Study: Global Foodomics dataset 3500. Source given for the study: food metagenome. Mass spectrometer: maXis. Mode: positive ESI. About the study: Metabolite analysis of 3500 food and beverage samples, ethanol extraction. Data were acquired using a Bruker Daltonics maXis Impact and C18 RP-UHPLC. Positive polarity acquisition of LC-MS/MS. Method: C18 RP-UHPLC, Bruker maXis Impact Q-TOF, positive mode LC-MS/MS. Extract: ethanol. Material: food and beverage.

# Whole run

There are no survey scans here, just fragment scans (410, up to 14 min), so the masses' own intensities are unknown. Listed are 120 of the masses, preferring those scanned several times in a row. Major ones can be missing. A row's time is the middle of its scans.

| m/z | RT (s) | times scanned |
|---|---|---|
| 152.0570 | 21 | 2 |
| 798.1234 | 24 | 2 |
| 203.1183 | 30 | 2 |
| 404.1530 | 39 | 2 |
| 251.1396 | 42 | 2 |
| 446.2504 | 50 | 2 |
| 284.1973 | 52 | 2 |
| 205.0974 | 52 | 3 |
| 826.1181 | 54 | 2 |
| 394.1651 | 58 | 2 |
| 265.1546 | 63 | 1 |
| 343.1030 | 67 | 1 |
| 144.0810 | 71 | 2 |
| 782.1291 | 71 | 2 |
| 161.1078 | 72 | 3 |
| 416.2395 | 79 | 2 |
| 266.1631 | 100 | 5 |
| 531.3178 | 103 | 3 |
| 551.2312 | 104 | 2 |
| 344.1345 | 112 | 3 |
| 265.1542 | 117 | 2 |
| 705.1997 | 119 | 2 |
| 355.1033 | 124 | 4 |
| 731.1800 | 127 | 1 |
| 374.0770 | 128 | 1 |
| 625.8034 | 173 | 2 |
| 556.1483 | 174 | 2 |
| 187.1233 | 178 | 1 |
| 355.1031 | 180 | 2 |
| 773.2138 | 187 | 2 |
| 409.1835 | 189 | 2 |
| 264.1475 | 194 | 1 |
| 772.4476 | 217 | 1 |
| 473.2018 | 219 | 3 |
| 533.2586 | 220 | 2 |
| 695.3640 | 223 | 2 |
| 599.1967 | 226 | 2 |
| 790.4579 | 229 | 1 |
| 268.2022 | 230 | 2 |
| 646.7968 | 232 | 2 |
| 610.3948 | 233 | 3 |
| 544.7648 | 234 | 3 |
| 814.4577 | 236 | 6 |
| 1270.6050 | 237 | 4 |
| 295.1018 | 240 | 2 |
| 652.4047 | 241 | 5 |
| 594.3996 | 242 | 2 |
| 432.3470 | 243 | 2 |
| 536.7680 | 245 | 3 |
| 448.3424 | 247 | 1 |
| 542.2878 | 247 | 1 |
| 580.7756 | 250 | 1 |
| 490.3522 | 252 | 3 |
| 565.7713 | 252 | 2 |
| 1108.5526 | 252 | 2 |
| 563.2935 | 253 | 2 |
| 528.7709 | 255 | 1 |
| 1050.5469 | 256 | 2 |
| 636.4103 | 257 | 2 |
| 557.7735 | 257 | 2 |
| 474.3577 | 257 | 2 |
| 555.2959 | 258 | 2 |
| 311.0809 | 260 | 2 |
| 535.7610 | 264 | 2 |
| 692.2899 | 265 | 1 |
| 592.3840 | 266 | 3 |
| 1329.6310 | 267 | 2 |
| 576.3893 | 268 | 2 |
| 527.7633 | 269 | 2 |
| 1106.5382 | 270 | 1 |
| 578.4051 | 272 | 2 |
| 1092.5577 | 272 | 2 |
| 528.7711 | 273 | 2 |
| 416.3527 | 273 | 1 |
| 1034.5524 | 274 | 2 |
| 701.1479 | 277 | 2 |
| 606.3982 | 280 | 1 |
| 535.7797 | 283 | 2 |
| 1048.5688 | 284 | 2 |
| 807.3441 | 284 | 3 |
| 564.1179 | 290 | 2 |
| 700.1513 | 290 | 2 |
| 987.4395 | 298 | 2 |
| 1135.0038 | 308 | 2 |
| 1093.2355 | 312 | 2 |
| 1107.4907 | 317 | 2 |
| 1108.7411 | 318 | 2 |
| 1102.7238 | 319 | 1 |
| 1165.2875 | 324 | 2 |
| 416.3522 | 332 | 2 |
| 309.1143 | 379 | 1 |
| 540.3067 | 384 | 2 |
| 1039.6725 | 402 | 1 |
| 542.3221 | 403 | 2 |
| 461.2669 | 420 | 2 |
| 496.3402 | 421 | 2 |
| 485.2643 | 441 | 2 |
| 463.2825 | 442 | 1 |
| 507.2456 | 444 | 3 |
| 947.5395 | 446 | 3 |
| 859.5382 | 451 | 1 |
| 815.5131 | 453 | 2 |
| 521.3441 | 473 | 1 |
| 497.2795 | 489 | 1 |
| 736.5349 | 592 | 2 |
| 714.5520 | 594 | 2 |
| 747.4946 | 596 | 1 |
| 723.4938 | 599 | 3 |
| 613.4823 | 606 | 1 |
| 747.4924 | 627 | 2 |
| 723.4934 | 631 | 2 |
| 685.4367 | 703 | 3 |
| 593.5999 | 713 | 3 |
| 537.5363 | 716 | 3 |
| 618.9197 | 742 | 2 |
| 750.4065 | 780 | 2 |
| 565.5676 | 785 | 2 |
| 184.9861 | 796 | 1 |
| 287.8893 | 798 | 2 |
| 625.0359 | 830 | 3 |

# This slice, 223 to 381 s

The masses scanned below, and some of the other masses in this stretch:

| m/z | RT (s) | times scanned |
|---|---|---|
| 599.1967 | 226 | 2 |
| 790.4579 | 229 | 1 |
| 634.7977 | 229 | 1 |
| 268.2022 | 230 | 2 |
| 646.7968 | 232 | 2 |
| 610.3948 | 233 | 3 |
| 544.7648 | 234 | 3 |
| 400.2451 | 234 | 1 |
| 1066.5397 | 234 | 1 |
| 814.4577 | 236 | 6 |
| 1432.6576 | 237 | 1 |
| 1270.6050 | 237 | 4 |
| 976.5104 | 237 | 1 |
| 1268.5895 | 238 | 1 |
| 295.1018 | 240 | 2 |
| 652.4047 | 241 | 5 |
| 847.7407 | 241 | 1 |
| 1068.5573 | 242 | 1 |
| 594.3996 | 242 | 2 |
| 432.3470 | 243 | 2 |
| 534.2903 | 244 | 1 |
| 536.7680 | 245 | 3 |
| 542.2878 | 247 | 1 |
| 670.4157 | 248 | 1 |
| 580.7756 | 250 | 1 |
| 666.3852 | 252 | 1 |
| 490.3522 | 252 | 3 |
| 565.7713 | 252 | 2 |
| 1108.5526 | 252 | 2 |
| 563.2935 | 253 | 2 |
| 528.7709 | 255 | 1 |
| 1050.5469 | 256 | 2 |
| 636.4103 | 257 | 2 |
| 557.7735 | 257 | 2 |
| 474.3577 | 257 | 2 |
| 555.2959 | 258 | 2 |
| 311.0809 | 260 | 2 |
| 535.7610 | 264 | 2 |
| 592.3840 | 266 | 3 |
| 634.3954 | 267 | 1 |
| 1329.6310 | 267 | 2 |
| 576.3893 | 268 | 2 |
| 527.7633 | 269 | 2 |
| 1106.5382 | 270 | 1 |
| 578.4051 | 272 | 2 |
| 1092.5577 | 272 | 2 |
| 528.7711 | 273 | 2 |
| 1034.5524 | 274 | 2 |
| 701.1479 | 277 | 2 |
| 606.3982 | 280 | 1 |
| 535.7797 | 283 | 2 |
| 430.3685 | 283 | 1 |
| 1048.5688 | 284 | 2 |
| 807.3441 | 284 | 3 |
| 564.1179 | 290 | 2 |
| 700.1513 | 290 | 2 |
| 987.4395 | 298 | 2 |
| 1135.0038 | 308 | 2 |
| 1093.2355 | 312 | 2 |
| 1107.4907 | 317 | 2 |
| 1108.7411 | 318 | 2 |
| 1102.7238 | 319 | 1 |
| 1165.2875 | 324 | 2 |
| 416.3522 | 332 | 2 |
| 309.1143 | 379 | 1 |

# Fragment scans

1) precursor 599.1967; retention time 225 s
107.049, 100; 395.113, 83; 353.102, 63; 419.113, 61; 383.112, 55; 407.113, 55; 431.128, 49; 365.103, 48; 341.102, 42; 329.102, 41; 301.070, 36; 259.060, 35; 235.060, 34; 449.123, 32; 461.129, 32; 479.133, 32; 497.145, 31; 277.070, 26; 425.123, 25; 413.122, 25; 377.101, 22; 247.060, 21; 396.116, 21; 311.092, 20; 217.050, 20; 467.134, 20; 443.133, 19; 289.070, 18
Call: [M+H]+ of C27H34O15, probably Phloretin + C-Hex, C-Hex, O=C(CCc1ccc(O)cc1)c1c(O)c(C2OC(CO)C(O)C(O)C2O)c(O)c(C2OC(CO)C(O)C(O)C2O)c1O. Estimated probability 0.76. Class: Linear 1,3-diarylpropanoids.
Chance of each structure for C27H34O15 [M+H]+:
Phloretin + C-Hex, C-Hex, O=C(CCc1ccc(O)cc1)c1c(O)c(C2OC(CO)C(O)C(O)C2O)c(O)c(C2OC(CO)C(O)C(O)C2O)c1O: 0.76
O=C(CCc1cc(C2OC(CO)C(O)C(O)C2O)c(O)c(C2OC(CO)C(O)C(O)C2O)c1)c1c(O)cc(O)cc1O: 0.04
not listed: 0.20

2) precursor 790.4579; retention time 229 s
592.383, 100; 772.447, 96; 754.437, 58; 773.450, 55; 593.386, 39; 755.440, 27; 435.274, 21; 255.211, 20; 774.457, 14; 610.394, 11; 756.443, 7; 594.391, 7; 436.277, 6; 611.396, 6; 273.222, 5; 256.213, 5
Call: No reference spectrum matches. Formula: undetermined. Precursor loses H2O to 772.447, 2 H2O to 754.437, C6H12O6 to 610.394.

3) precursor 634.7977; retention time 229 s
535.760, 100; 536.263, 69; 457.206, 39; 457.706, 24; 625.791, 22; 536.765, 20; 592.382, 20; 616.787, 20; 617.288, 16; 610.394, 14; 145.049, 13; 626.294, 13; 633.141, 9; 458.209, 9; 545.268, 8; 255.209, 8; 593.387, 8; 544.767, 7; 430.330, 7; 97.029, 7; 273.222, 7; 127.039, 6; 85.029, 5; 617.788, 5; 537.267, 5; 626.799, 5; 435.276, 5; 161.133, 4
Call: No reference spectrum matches. Formula: undetermined. Precursor loses H2O to 616.787. Fragments with one fitting formula: 97.029 C5H5O2+.

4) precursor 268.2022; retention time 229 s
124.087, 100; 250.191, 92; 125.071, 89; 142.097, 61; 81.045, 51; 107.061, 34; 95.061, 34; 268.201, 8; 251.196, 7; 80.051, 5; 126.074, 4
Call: [M+H]+ of C14H25N3O2; best candidate, uncertain: CCCCCCCC(=O)NC(CO)Cc1cnc[nH]1. Estimated probability 0.64.
Chance of each structure for C14H25N3O2 [M+H]+:
CCCCCCCC(=O)NC(CO)Cc1cnc[nH]1: 0.64
not listed: 0.36

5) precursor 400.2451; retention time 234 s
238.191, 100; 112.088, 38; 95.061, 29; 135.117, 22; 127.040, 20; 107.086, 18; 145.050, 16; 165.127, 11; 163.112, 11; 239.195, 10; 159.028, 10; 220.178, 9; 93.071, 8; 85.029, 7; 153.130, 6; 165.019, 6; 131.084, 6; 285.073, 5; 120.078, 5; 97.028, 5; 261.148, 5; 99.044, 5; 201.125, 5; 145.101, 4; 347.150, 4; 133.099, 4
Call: C19H34N3O6+; most likely C19H33N3O6 as [M+H]+. No structure assigned. A better scan would help confirm this. Estimated probability 0.86.
Chance of each structure for C19H33N3O6 [M+H]+:
CCCCCCCC(=O)NCCc1cncn1C1OC(CO)C(O)C(O)C1O (in silico): 0.15
not listed: 0.85

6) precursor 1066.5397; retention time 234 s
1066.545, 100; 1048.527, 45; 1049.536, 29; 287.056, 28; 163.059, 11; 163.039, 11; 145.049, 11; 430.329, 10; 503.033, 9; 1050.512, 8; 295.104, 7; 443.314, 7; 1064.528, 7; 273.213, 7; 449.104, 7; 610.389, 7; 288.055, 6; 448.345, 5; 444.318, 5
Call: Tentative composition C50H84NO23+. Another ion of the same compound would help confirm this.

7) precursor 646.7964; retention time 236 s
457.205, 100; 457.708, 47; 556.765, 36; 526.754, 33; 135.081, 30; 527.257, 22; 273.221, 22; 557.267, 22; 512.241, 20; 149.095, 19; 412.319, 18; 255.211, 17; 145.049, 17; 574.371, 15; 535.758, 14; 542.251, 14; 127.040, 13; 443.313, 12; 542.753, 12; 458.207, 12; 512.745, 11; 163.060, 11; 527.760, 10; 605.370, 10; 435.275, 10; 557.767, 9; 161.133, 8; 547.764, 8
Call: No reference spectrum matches. Formula: undetermined. Fragments with one fitting formula: 161.133 C12H17+, 135.081 C9H11O+, 127.040 C6H7O3+.

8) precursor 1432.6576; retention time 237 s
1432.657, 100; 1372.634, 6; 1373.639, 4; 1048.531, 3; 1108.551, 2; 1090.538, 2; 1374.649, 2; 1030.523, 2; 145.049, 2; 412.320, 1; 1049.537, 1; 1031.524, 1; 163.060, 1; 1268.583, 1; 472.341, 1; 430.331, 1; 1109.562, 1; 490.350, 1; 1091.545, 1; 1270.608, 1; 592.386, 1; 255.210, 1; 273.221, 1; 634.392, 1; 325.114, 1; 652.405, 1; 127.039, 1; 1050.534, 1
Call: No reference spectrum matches. Formula: undetermined. Precursor loses C2H4O2 to 1372.634, C6H10O5 to 1270.608, C12H20O10 to 1108.551.

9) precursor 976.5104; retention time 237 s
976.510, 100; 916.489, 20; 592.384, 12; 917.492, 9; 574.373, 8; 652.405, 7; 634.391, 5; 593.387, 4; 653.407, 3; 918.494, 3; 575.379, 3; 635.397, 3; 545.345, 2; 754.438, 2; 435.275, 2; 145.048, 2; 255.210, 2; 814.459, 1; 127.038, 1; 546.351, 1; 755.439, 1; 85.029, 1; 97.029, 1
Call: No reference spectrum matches. Formula: undetermined. Precursor loses C2H4O2 to 916.489, C12H20O10 to 652.405.

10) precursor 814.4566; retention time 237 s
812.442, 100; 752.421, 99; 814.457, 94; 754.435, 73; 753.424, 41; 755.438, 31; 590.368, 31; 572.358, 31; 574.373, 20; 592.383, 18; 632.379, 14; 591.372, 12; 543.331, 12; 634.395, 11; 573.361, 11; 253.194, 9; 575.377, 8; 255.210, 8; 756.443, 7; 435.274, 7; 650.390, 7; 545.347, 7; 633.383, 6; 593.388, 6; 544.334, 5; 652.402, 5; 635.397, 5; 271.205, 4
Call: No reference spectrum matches. Formula: undetermined. Precursor loses C2H4O2 to 754.435, C6H12O6 to 634.395.

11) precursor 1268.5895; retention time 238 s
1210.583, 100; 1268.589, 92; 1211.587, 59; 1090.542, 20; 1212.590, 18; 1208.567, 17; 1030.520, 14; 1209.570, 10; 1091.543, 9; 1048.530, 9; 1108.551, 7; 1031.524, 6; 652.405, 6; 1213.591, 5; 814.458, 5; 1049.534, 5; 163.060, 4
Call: [M+H]+ of C58H93NO29; a weak lead is CC(=O)OC1CC(COC2OC(CO)C(O)C(O)C2O)CNC12OC1CC3C4CCC5CC(OC6OC(CO)C(OC7OC(CO)C(OC8OC=C(O)C(O)C8O)C(O)C7OC7OC(CO)C(O)C(O)C7O)C(O)C6O)CCC5(C)C4CCC3(C)C1C2C or something close to it. Estimated probability 0.67.

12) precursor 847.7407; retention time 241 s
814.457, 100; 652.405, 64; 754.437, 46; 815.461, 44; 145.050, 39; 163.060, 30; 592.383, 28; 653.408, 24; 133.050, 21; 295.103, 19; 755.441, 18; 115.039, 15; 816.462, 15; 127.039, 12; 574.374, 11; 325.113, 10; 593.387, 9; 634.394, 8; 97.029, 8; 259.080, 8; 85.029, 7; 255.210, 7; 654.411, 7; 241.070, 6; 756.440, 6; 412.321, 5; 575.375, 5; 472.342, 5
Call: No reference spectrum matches. Formula: undetermined. Fragments with one fitting formula: 127.039 C6H7O3+, 115.039 C5H7O3+, 97.029 C5H5O2+, 85.029 C4H5O2+.

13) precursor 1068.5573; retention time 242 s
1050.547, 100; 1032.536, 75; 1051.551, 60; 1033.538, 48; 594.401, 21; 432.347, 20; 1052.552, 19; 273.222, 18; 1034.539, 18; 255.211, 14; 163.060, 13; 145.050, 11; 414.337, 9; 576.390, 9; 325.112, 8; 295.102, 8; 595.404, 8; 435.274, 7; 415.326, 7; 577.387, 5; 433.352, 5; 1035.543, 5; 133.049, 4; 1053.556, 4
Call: Tentative composition C50H86NO23+. Estimated probability 0.50.

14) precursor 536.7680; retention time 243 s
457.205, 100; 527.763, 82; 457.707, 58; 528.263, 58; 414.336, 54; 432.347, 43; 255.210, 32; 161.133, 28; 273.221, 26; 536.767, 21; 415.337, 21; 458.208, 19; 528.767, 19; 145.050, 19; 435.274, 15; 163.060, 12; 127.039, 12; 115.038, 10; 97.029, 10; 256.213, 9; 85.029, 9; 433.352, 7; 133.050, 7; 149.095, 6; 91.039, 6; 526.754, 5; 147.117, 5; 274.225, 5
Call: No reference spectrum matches. Formula: undetermined. Fragments with one fitting formula: 161.133 C12H17+, 127.039 C6H7O3+, 115.038 C5H7O3+, 97.029 C5H5O2+, 85.029 C4H5O2+.

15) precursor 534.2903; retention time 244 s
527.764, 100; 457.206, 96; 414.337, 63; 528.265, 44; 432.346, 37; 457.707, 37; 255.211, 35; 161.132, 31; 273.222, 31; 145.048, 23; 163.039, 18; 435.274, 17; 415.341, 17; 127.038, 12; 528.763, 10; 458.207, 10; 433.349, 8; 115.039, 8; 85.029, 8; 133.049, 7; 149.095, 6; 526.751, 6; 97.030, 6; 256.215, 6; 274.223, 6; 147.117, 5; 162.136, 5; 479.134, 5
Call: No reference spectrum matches. Formula: undetermined. Fragments with one fitting formula: 161.132 C12H17+, 147.117 C11H15+, 115.039 C5H7O3+, 85.029 C4H5O2+.

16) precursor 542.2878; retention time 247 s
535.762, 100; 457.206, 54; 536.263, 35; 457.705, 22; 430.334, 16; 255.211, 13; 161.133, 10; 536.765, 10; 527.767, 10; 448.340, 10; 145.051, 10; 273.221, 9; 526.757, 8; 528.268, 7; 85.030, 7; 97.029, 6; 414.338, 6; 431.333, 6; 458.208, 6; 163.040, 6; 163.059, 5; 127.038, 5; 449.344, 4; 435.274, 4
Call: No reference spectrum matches. Formula: undetermined. Fragments with one fitting formula: 145.051 C7H5N4+, 97.029 C5H5O2+.

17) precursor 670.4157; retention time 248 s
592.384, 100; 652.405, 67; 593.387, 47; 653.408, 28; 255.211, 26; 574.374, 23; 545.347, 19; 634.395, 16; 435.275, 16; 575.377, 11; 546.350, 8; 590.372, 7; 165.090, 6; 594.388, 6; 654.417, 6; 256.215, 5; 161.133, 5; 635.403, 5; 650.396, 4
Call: Tentative composition C35H60NO11+. Another ion of the same compound would help confirm this. Estimated probability 0.68.

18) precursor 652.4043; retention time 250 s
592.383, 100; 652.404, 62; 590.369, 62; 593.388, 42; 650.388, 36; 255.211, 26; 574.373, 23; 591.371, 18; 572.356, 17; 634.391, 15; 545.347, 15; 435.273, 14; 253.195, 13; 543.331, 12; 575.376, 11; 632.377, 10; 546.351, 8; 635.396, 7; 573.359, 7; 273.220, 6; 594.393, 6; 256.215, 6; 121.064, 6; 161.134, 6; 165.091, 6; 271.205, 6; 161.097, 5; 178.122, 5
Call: C35H58NO10+; most likely C35H57NO10 as [M+H]+. No structure assigned. A better scan would help confirm this. Estimated probability 0.76.
Chance of each structure for C35H57NO10 [M+H]+:
CC(=O)OC1CC(CO)CNC12OC1CC3C4CCC5CC(OC6OC(CO)C(O)C(O)C6O)CCC5(C)C4CCC3(C)C1C2C (in silico): 0.15
not listed: 0.85

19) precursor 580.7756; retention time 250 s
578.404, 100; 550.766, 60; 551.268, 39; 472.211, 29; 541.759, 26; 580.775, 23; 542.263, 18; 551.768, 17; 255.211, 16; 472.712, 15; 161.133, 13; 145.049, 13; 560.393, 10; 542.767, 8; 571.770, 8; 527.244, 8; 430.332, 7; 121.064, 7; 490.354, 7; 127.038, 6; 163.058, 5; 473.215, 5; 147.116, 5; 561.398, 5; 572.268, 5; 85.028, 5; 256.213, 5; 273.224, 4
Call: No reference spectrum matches. Formula: undetermined. Precursor loses CH2O to 550.766. Fragments with one fitting formula: 161.133 C12H17+.

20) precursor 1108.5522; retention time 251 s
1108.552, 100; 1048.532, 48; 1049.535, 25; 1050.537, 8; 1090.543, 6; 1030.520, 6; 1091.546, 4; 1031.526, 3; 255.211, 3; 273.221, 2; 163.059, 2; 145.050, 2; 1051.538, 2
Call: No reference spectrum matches. Formula: undetermined. Precursor loses H2O to 1090.543, C2H4O2 to 1048.532.

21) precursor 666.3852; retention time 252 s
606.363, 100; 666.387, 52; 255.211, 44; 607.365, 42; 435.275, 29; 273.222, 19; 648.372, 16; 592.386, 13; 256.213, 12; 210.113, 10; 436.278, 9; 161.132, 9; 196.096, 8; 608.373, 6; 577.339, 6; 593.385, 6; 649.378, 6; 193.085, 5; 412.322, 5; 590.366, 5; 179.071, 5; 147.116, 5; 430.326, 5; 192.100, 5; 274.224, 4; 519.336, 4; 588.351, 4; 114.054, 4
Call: Tentative composition C35H56NO11+. Estimated probability 0.59.
Chance of each structure for C35H55NO11 [M+H]+:
CC(=O)OC1CC(C(=O)O)CNC12OC1CC3C4CCC5CC(OC6OC(CO)C(O)C(O)C6O)CCC5(C)C4CCC3(C)C1C2C (in silico): 0.11
not listed: 0.89

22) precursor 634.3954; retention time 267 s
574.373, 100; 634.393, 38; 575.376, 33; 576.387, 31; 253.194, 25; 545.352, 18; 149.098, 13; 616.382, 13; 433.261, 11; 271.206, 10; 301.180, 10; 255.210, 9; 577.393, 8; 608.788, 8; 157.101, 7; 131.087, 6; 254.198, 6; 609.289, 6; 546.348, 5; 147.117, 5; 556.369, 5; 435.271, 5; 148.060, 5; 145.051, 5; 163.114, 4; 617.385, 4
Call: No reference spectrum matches. Formula: undetermined. Precursor loses C2H4O2 to 574.373. Fragments with one fitting formula: 157.101 C12H13+, 147.117 C11H15+.

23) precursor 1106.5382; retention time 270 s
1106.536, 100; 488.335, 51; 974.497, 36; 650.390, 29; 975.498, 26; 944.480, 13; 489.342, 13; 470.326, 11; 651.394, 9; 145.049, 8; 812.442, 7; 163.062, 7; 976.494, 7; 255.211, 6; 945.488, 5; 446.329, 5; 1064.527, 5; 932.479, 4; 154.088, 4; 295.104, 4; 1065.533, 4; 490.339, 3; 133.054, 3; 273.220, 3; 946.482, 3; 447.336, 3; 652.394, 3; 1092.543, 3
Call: Tentative composition C52H84NO24+. Estimated probability 0.78.

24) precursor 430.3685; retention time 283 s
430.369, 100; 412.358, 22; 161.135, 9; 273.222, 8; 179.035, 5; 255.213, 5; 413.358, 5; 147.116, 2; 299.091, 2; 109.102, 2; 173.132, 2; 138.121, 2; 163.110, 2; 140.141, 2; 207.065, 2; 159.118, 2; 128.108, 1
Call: Tentative composition C28H48NO2+. May be an in-source fragment. Estimated probability 0.71.

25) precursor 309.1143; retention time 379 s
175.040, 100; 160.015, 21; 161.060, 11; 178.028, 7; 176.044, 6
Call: Tentative composition C19H17O4+. Estimated probability 0.65.
Chance of each structure for C19H16O4 [M+H]+:
O-Methylpongamol, COC(=CC(=O)c1ccc2occc2c1OC)c1ccccc1: 0.19
COc1ccc(C=CC(=O)c2ccc3occc3c2OC)cc1 (in silico): 0.11
not listed: 0.70

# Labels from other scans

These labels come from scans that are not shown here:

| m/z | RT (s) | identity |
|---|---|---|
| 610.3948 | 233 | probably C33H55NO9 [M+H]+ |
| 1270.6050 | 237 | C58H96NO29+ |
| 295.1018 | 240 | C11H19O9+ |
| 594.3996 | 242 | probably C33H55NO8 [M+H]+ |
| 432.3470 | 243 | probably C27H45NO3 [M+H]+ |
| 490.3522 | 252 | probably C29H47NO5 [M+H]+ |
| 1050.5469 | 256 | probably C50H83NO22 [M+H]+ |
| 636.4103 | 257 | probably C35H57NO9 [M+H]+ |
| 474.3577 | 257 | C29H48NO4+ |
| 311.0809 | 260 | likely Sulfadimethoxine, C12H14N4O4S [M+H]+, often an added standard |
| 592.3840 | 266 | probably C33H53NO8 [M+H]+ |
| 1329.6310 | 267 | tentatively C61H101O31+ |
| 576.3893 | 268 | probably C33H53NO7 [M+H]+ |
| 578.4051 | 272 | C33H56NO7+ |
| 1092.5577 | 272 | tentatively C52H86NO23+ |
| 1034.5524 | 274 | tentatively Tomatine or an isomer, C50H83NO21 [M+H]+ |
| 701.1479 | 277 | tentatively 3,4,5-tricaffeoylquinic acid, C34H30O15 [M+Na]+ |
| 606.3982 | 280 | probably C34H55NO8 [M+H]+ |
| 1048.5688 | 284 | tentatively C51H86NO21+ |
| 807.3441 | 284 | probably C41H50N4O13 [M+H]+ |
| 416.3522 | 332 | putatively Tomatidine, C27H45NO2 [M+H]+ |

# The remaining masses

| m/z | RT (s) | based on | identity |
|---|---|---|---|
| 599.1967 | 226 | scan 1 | likely Phloretin + C-Hex, C-Hex, C27H34O15 [M+H]+ |
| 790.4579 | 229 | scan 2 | unlabelled |
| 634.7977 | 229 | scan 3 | unlabelled |
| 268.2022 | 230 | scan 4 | tentatively CCCCCCCC(=O)NC(CO)Cc1cnc[nH]1, C14H25N3O2 [M+H]+ |
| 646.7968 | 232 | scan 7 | unlabelled |
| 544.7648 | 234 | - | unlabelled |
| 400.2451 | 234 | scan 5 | probably C19H33N3O6 [M+H]+ |
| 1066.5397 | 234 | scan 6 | tentatively C50H84NO23+ |
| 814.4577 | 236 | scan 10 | unlabelled |
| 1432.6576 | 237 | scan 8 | unlabelled |
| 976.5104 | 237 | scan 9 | unlabelled |
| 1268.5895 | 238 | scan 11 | tentatively CC(=O)OC1CC(COC2OC(CO)C(O)C(O)C2O)CNC12OC1CC3C4CCC5CC(OC6OC(CO)C(OC7OC(CO)C(OC8OC=C(O)C(O)C8O)C(O)C7OC7OC(CO)C(O)C(O)C7O)C(O)C6O)CCC5(C)C4CCC3(C)C1C2C or an isomer, C58H93NO29 [M+H]+ |
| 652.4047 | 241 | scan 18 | probably C35H57NO10 [M+H]+ |
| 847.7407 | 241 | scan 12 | unlabelled |
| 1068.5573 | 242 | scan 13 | tentatively C50H86NO23+ |
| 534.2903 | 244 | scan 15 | unlabelled |
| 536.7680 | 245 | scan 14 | unlabelled |
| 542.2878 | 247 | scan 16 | unlabelled |
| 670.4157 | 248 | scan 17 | tentatively C35H60NO11+ |
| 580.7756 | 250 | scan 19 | unlabelled |
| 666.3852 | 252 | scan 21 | tentatively C35H56NO11+ |
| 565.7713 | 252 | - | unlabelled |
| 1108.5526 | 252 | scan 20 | unlabelled |
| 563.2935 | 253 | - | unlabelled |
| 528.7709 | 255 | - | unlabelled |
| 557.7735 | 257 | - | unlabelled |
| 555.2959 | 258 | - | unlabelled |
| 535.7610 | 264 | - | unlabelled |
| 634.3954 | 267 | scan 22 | unlabelled |
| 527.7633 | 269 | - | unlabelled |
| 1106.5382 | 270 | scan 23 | tentatively C52H84NO24+ |
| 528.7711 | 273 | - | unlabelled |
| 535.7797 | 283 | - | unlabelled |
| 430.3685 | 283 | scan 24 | tentatively C28H48NO2+ |
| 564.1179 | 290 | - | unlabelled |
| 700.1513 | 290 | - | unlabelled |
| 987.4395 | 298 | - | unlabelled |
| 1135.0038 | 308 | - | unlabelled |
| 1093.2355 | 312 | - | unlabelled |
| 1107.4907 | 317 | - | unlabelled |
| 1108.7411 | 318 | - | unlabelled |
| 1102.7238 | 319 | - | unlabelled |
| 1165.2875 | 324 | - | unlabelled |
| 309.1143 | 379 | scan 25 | tentatively C19H17O4+ |